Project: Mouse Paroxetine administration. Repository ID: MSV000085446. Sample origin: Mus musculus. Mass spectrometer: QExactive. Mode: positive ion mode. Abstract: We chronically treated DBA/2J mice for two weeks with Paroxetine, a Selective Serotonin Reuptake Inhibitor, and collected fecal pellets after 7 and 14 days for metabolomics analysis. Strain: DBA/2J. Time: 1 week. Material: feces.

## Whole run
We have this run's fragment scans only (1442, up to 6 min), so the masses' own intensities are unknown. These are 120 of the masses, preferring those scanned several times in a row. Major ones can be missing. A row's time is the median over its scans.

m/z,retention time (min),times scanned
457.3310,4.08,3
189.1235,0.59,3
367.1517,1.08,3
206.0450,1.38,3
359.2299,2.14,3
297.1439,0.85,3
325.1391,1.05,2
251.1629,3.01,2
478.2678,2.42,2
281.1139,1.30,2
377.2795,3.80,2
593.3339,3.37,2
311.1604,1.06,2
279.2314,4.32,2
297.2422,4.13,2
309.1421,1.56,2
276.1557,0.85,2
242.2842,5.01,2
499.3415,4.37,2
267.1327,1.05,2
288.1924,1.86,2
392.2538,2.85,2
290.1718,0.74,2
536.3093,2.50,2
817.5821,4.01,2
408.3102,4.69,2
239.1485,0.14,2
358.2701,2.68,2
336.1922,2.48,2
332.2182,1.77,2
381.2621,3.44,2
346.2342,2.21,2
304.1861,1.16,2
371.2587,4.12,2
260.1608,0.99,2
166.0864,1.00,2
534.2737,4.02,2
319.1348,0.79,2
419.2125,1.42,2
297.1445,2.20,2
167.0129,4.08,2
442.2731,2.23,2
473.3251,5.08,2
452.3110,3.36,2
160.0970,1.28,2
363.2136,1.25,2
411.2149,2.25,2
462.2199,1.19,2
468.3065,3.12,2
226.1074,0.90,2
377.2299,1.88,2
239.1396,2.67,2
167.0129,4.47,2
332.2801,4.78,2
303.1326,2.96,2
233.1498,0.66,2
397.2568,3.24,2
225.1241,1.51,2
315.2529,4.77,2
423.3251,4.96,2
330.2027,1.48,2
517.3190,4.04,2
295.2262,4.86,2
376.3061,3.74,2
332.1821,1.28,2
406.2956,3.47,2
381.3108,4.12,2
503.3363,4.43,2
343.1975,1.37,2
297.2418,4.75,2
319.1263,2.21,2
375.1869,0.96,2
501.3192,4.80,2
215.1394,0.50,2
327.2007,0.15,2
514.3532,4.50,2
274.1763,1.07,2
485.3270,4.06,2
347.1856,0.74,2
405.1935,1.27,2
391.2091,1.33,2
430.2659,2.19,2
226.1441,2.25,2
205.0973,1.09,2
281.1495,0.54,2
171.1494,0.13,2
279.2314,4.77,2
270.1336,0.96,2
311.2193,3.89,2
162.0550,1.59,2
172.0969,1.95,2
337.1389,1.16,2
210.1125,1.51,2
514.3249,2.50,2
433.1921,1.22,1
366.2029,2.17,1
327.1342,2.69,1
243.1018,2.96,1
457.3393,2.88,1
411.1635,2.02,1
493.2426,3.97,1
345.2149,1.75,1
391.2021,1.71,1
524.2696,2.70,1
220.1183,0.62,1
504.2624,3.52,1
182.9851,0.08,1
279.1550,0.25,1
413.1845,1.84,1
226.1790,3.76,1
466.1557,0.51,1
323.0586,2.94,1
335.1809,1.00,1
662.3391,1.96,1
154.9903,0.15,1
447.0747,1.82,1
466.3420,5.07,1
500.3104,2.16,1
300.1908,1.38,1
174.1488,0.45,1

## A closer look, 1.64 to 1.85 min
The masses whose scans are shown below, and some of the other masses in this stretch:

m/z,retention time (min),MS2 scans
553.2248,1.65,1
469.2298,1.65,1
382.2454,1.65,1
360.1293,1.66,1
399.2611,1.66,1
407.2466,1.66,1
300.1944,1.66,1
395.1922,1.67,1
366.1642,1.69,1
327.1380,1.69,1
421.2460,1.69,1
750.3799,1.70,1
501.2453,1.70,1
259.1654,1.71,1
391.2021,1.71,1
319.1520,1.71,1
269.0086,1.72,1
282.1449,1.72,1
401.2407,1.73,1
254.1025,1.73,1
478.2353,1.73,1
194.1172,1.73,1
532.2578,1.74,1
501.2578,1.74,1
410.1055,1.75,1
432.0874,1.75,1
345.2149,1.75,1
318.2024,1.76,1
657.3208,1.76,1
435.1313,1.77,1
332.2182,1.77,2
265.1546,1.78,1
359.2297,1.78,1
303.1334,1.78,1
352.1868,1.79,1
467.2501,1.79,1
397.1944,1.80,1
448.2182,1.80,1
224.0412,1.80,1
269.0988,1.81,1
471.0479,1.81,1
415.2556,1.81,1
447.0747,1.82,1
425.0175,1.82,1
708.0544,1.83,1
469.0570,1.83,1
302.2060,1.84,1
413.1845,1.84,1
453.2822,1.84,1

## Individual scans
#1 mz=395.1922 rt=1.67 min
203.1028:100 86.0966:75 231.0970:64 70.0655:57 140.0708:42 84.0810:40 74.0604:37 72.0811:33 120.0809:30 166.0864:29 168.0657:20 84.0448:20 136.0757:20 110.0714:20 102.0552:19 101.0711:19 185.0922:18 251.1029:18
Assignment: C18H27N4O6+; most likely C18H26N4O6 as [M+H]+. No structure assigned. This scan alone may not settle the call.

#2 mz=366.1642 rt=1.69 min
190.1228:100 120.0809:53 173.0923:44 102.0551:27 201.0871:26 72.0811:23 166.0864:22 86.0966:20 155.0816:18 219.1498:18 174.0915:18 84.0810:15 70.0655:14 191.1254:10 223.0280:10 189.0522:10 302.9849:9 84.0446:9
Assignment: Assigned ions: 190.1228 C12H16NO+, 120.0809 C8H10N+. [M+H]+ of C17H23N3O6; a weak lead is Glu-Ala-Phe, CC(NC(=O)C(N)CCC(=O)O)C(=O)NC(Cc1ccccc1)C(=O)O or something close to it.
Chance of each structure for C17H23N3O6 [M+H]+: 42% Glu-Ala-Phe, CC(NC(=O)C(N)CCC(=O)O)C(=O)NC(Cc1ccccc1)C(=O)O; 58% none of these

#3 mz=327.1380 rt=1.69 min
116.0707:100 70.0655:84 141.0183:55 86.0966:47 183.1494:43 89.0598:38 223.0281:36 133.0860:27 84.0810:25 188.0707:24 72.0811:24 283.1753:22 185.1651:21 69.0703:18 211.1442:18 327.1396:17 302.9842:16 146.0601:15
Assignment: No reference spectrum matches. Formula candidates: C15H23N2O4S+, score 0.10. Fragments with one fitting formula: 116.0707 C5H10NO2+, 89.0598 C4H9O2+, 86.0966 C5H12N+, 84.0810 C5H10N+, 70.0655 C4H8N+. Possible markers: 89.0598 (polyethylene glycol unit), 86.0966 (leucine or isoleucine immonium), 84.0810 (lysine or pipecolate immonium).

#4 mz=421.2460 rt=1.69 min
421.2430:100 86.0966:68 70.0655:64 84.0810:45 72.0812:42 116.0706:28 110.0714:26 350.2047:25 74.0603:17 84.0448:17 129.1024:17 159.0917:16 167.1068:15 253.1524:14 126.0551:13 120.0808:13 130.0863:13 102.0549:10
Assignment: Ion formula probably C21H33N4O5+. Another ion of the same compound would help confirm this.

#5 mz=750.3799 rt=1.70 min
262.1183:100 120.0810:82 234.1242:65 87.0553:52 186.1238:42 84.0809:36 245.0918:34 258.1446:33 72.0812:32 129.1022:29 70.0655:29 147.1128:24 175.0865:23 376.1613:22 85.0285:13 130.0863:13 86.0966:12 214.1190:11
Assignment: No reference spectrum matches. No formula scored well. Fragments with one fitting formula: 120.0810 C8H10N+, 87.0553 C3H7N2O+, 84.0809 C5H10N+, 72.0812 C4H10N+, 70.0655 C4H8N+. Possible markers: 120.0810 (phenylalanine immonium), 84.0809 (lysine or pipecolate immonium), 70.0655 (proline immonium).

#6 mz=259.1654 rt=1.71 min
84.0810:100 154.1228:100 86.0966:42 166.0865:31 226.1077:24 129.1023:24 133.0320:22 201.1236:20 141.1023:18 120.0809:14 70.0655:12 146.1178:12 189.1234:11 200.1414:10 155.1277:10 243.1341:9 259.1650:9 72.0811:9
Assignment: C12H23N2O4+; most likely C12H22N2O4 as [M+H]+. No structure assigned.

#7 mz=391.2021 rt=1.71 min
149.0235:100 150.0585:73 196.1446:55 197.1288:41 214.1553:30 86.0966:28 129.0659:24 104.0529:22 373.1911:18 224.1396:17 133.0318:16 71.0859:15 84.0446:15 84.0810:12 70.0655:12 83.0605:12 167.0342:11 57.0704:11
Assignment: Fragment formulas: 150.0585 C5H12NO2S+, 149.0235 C8H5O3+. [M+H]+ of C16H30N4O5S; a weak lead is Gln-Leu-Met, CSCCC(NC(=O)C(CC(C)C)NC(=O)C(N)CCC(N)=O)C(=O)O or something close to it.
Chance of each structure for C16H30N4O5S [M+H]+: 17% Gln-Leu-Met, CSCCC(NC(=O)C(CC(C)C)NC(=O)C(N)CCC(N)=O)C(=O)O; 14% Gln-Ile-Met, CCC(C)C(NC(=O)C(N)CCC(N)=O)C(=O)NC(CCSC)C(=O)O; 69% none of these

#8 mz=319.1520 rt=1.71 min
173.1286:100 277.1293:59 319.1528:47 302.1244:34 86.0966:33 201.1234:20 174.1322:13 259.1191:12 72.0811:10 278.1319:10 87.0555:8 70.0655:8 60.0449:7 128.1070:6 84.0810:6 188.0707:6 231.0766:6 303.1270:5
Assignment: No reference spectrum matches. Formula candidates: C14H19N6O3+, score 0.75. If right, neutral C14H18N6O3, [M+H]+. If C14H19N6O3+: peaks explained: 302.1244 C14H16N5O3+, 277.1293 C13H17N4O3+, 86.0966 C5H12N+.

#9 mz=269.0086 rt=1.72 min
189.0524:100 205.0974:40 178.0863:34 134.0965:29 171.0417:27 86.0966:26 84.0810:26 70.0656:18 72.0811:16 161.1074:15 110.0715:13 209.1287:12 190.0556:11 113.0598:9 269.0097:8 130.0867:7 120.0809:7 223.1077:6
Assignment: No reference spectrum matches. No formula scored well. Neutral losses: SO3 to 189.0524.

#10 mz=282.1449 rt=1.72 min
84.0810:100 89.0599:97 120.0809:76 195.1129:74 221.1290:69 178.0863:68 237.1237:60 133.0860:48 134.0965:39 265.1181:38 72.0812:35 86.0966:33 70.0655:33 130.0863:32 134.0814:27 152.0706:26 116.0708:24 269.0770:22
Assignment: Assigned product ions: 89.0599 C4H9O2+, 84.0810 C5H10N+. C13H20N3O4+; most likely C13H19N3O4 as [M+H]+. No structure assigned.

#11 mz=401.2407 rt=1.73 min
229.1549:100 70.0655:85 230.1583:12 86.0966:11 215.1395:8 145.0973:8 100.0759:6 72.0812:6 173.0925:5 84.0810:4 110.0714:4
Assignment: Assigned product ions: 229.1549 C11H21N2O3+, 70.0655 C4H8N+. C18H33N4O6+; most likely C18H32N4O6 as [M+H]+. No structure assigned.

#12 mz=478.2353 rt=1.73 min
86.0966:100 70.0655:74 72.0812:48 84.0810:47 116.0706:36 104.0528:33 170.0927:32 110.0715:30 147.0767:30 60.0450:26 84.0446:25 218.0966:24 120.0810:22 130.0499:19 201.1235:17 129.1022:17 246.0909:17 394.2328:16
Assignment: C19H36N5O7S+; most likely C19H35N5O7S as [M+H]+. No structure assigned. This scan alone may not settle the call.

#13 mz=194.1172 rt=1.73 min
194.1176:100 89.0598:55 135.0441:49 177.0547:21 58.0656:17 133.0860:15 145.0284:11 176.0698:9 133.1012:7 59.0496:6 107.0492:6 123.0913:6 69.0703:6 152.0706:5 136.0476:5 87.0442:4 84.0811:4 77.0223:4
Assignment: Assigned ions: 135.0441 C8H7O2+, 58.0656 C3H8N+. Ion formula C11H16NO2+; adduct and structure open.
Chance of each structure for C11H16NO2 [M]+: 10% (4-carboxyphenyl)methyl-trimethylazanium, C[N+](C)(C)Cc1ccc(C(=O)O)cc1; 90% none of these

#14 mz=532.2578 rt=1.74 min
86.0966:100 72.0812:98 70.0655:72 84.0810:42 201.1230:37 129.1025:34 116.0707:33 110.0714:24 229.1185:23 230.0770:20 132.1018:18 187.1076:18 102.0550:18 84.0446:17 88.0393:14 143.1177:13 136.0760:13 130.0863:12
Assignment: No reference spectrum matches. No formula scored well. Fragments with one fitting formula: 129.1025 C6H13N2O+, 86.0966 C5H12N+, 84.0810 C5H10N+, 72.0812 C4H10N+, 70.0655 C4H8N+. Possible markers: 86.0966 (leucine or isoleucine immonium), 84.0810 (lysine or pipecolate immonium), 70.0655 (proline immonium).

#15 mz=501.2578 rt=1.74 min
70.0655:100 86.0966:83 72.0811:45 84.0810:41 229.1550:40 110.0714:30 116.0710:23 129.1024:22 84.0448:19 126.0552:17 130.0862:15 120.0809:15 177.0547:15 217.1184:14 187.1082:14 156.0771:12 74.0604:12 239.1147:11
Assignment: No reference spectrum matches. No formula scored well. Fragments with one fitting formula: 116.0710 C5H10NO2+, 86.0966 C5H12N+, 84.0810 C5H10N+, 72.0811 C4H10N+, 70.0655 C4H8N+. Possible markers: 86.0966 (leucine or isoleucine immonium), 84.0810 (lysine or pipecolate immonium), 70.0655 (proline immonium).

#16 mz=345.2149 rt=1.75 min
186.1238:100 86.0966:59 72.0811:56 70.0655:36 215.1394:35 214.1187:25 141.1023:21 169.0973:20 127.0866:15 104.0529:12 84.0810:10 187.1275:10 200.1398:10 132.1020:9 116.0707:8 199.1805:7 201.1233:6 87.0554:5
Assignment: Fragments: 186.1238 C8H16N3O2+, 86.0966 C5H12N+, 72.0811 C4H10N+, 70.0655 C4H8N+. C15H29N4O5+; most likely C15H28N4O5 as [M+H]+. No structure assigned.

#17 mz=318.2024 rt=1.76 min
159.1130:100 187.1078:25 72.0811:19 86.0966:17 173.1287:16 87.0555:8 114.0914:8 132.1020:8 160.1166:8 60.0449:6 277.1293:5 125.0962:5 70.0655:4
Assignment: Fragments: 187.1078 C8H15N2O3+, 159.1130 C7H15N2O2+, 86.0966 C5H12N+, 72.0811 C4H10N+. C14H28N3O5+; most likely C14H27N3O5 as [M+H]+. No structure assigned. Likely class: Carboxylic acids and derivatives.
Chance of each structure for C14H27N3O5 [M+H]+: 20% Ser-Val-Ile, CCC(C)C(NC(=O)C(NC(=O)C(N)CO)C(C)C)C(=O)O; 15% Ser-Val-Leu, CC(C)CC(NC(=O)C(NC(=O)C(N)CO)C(C)C)C(=O)O; 7% Ser-Leu-Val, CC(C)CC(NC(=O)C(N)CO)C(=O)NC(C(=O)O)C(C)C; 58% none of these

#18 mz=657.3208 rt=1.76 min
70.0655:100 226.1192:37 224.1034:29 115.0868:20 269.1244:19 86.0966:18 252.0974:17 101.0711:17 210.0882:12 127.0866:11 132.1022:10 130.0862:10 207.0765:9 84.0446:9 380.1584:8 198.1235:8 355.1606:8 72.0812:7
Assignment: Peaks explained: 226.1192 C10H16N3O3+, 224.1034 C10H14N3O3+, 70.0655 C4H8N+. C27H45N8O11+; most likely C27H44N8O11 as [M+H]+. No structure assigned. Likely class: Polypeptides.

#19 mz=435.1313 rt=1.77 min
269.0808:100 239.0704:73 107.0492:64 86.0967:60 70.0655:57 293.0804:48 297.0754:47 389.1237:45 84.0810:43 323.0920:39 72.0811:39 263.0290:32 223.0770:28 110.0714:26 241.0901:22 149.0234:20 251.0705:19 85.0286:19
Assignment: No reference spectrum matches. Formula candidates: C22H19N4O6+, score 0.13. Fragments with one fitting formula: 86.0967 C5H12N+, 85.0286 C4H5O2+, 84.0810 C5H10N+, 72.0811 C4H10N+, 70.0655 C4H8N+. Possible markers: 86.0967 (leucine or isoleucine immonium), 84.0810 (lysine or pipecolate immonium), 70.0655 (proline immonium).

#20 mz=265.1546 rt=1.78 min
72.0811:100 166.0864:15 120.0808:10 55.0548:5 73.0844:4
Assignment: Putatively Valylphenylalanine (C14H20N2O3, [M+H]+): CC(C)C(N)C(=O)NC(Cc1ccccc1)C(=O)O No standard was run, so an isomer is possible. Belongs to Organic acids and derivatives > Carboxylic acids and derivatives.

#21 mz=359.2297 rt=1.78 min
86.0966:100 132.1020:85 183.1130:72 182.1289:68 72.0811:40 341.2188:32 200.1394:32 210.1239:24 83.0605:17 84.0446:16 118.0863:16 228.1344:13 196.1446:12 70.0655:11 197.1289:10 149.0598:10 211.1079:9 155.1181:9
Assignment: Assigned ions: 183.1130 C9H15N2O2+, 132.1020 C6H14NO2+, 86.0966 C5H12N+. [M+H]+ of C16H30N4O5; a weak lead is Gln-Val-Leu, CC(C)CC(NC(=O)C(NC(=O)C(N)CCC(N)=O)C(C)C)C(=O)O or something close to it.
Chance of each structure for C16H30N4O5 [M+H]+: 33% Gln-Val-Leu, CC(C)CC(NC(=O)C(NC(=O)C(N)CCC(N)=O)C(C)C)C(=O)O; 12% Gln-Val-Ile, CCC(C)C(NC(=O)C(NC(=O)C(N)CCC(N)=O)C(C)C)C(=O)O; 55% none of these

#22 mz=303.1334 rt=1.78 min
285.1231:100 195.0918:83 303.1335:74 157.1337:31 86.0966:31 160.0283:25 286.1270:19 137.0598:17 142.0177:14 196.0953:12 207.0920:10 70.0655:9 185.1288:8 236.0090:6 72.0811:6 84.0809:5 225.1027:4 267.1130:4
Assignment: Assigned ions: 285.1231 C16H17N2O3+, 195.0918 C13H11N2+. [M+H]+ of C16H18N2O4; best candidate, uncertain: Aspergillspin B, OCC(O)C(O)CC(O)c1nccc2c1[nH]c1ccccc12.
Chance of each structure for C16H18N2O4 [M+H]+: 60% Aspergillspin B, OCC(O)C(O)CC(O)c1nccc2c1[nH]c1ccccc12; 40% none of these

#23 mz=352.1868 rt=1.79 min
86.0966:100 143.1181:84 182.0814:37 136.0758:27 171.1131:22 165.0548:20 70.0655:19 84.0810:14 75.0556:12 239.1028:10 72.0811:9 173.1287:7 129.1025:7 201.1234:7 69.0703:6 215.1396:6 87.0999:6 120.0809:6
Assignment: C17H26N3O5+; most likely C17H25N3O5 as [M+H]+. No structure assigned.
Chance of each structure for C17H25N3O5 [M+H]+: 7% Gly-Leu-Tyr, CC(C)CC(NC(=O)CN)C(=O)NC(Cc1ccc(O)cc1)C(=O)O; 6% Gly-Ile-Tyr, CCC(C)C(NC(=O)CN)C(=O)NC(Cc1ccc(O)cc1)C(=O)O; 6% Ile-Gly-Tyr, CCC(C)C(N)C(=O)NCC(=O)NC(Cc1ccc(O)cc1)C(=O)O; 5% Leu-Gly-Tyr, CC(C)CC(N)C(=O)NCC(=O)NC(Cc1ccc(O)cc1)C(=O)O; 76% none of these

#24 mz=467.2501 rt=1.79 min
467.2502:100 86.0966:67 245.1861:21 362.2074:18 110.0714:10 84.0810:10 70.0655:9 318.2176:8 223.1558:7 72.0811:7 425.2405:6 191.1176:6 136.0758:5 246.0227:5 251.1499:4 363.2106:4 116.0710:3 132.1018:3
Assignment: Ion formula probably C22H35N4O7+.

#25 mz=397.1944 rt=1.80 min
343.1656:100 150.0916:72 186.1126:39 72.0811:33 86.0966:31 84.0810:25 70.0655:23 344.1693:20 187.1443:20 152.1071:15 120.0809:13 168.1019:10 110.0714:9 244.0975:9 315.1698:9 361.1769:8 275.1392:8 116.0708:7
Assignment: Assigned product ions: 343.1656 C19H23N2O4+, 186.1126 C9H16NO3+, 150.0916 C9H12NO+, 72.0811 C4H10N+. C19H29N2O7+; most likely C19H28N2O7 as [M+H]+. No structure assigned.

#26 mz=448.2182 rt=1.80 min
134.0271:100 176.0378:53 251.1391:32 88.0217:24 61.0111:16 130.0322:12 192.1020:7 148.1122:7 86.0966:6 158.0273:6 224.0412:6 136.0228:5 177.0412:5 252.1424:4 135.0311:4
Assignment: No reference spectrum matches. No formula scored well. Fragments with one fitting formula: 148.1122 C10H14N+, 86.0966 C5H12N+.

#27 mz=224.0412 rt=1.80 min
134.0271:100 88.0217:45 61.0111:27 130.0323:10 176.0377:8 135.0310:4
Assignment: Assigned ions: 134.0271 C4H8NO2S+, 88.0217 C3H6NS+. [M+H]+ of C7H13NO3S2; best candidate, uncertain: 2-acetamido-3-(methylsulfanylmethylsulfanyl)propanoic acid, CSCSCC(NC(C)=O)C(=O)O. Likely class: Carboxylic acids and derivatives.
Chance of each structure for C7H13NO3S2 [M+H]+: 68% 2-acetamido-3-(methylsulfanylmethylsulfanyl)propanoic acid, CSCSCC(NC(C)=O)C(=O)O; 32% none of these

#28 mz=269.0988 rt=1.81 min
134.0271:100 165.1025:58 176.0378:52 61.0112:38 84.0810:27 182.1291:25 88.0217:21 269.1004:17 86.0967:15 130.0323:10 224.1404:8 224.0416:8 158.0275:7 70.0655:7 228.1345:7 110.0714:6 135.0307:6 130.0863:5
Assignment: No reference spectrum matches. No formula scored well.

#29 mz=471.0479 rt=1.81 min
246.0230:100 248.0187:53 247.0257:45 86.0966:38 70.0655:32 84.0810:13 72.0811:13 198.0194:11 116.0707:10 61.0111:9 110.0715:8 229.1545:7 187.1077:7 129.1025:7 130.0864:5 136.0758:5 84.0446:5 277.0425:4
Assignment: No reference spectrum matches. No formula scored well. Fragments with one fitting formula: 116.0707 C5H10NO2+, 86.0966 C5H12N+, 84.0810 C5H10N+, 72.0811 C4H10N+, 70.0655 C4H8N+. Possible markers: 86.0966 (leucine or isoleucine immonium), 70.0655 (proline immonium).

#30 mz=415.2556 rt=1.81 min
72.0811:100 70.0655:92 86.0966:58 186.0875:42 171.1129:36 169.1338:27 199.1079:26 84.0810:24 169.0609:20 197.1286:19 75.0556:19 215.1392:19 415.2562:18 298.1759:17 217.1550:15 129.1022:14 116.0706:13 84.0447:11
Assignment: C19H35N4O6+; most likely C19H34N4O6 as [M+H]+. No structure assigned.

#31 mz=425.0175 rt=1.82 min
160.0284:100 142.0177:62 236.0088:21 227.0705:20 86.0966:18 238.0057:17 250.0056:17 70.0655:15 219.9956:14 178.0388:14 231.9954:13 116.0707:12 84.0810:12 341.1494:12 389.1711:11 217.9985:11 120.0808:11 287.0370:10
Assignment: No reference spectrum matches. No formula scored well. Fragments with one fitting formula: 120.0808 C8H10N+, 116.0707 C5H10NO2+, 86.0966 C5H12N+, 84.0810 C5H10N+, 70.0655 C4H8N+. Possible markers: 86.0966 (leucine or isoleucine immonium), 70.0655 (proline immonium).

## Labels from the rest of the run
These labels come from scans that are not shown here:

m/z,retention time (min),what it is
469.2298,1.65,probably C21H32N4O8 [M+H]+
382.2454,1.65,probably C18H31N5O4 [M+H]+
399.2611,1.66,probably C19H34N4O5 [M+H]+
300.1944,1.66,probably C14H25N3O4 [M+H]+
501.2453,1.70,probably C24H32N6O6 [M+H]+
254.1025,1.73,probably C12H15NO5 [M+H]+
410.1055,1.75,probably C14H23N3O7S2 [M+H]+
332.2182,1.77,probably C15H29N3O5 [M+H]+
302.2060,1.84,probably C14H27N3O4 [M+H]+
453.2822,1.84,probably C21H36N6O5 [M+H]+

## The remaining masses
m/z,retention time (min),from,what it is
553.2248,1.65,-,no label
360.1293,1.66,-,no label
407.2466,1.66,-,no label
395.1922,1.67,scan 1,probably C18H26N4O6 [M+H]+
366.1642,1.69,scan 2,"tentatively Glu-Ala-Phe or an isomer, C17H23N3O6 [M+H]+"
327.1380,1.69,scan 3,no label
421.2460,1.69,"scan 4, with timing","tentatively C21H33N4O5+, though it may just be [M+Na]+ of the molecule that gives 399.2611 (C19H34N4O5)"
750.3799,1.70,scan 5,no label
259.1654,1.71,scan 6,probably C12H22N2O4 [M+H]+
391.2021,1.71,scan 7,"tentatively Gln-Leu-Met or an isomer, C16H30N4O5S [M+H]+"
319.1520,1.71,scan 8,no label
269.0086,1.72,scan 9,no label
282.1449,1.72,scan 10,probably C13H19N3O4 [M+H]+
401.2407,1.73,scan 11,probably C18H32N4O6 [M+H]+
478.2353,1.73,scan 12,probably C19H35N5O7S [M+H]+
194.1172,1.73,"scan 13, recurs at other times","C11H16NO2+ (perhaps background, or a peak's tail)"
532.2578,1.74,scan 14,no label
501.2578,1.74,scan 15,no label
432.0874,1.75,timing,probably [M+Na]+ of the molecule that gives 410.1055 (C14H23N3O7S2)
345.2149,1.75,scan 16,probably C15H28N4O5 [M+H]+
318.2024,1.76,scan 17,probably C14H27N3O5 [M+H]+
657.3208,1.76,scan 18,probably C27H44N8O11 [M+H]+
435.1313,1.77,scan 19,no label
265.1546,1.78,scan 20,"putatively Valylphenylalanine, C14H20N2O3 [M+H]+"
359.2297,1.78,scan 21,"tentatively Gln-Val-Leu or an isomer, C16H30N4O5 [M+H]+"
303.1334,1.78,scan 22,"tentatively Aspergillspin B, C16H18N2O4 [M+H]+"
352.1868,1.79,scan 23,probably C17H25N3O5 [M+H]+
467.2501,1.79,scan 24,tentatively C22H35N4O7+
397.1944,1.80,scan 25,probably C19H28N2O7 [M+H]+
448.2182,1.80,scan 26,no label
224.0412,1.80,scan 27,"tentatively 2-acetamido-3-(methylsulfanylmethylsulfanyl)propanoic acid, C7H13NO3S2 [M+H]+"
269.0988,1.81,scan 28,no label
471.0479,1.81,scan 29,no label
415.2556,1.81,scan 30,probably C19H34N4O6 [M+H]+
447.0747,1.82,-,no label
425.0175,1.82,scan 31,no label
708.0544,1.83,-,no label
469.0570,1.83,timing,probably [2M+Na]+ of the molecule that gives 224.0412 (C7H13NO3S2)
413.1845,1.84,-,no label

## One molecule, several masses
- At 1.75 min, 2 masses probably come from one molecule, C14H23N3O7S2: 410.1055 [M+H]+ and 432.0874 [M+Na]+.
- At 1.80 min, 2 masses probably come from one molecule, tentatively 2-acetamido-3-(methylsulfanylmethylsulfanyl)propanoic acid (C7H13NO3S2): 224.0412 [M+H]+ and 469.0570 [2M+Na]+.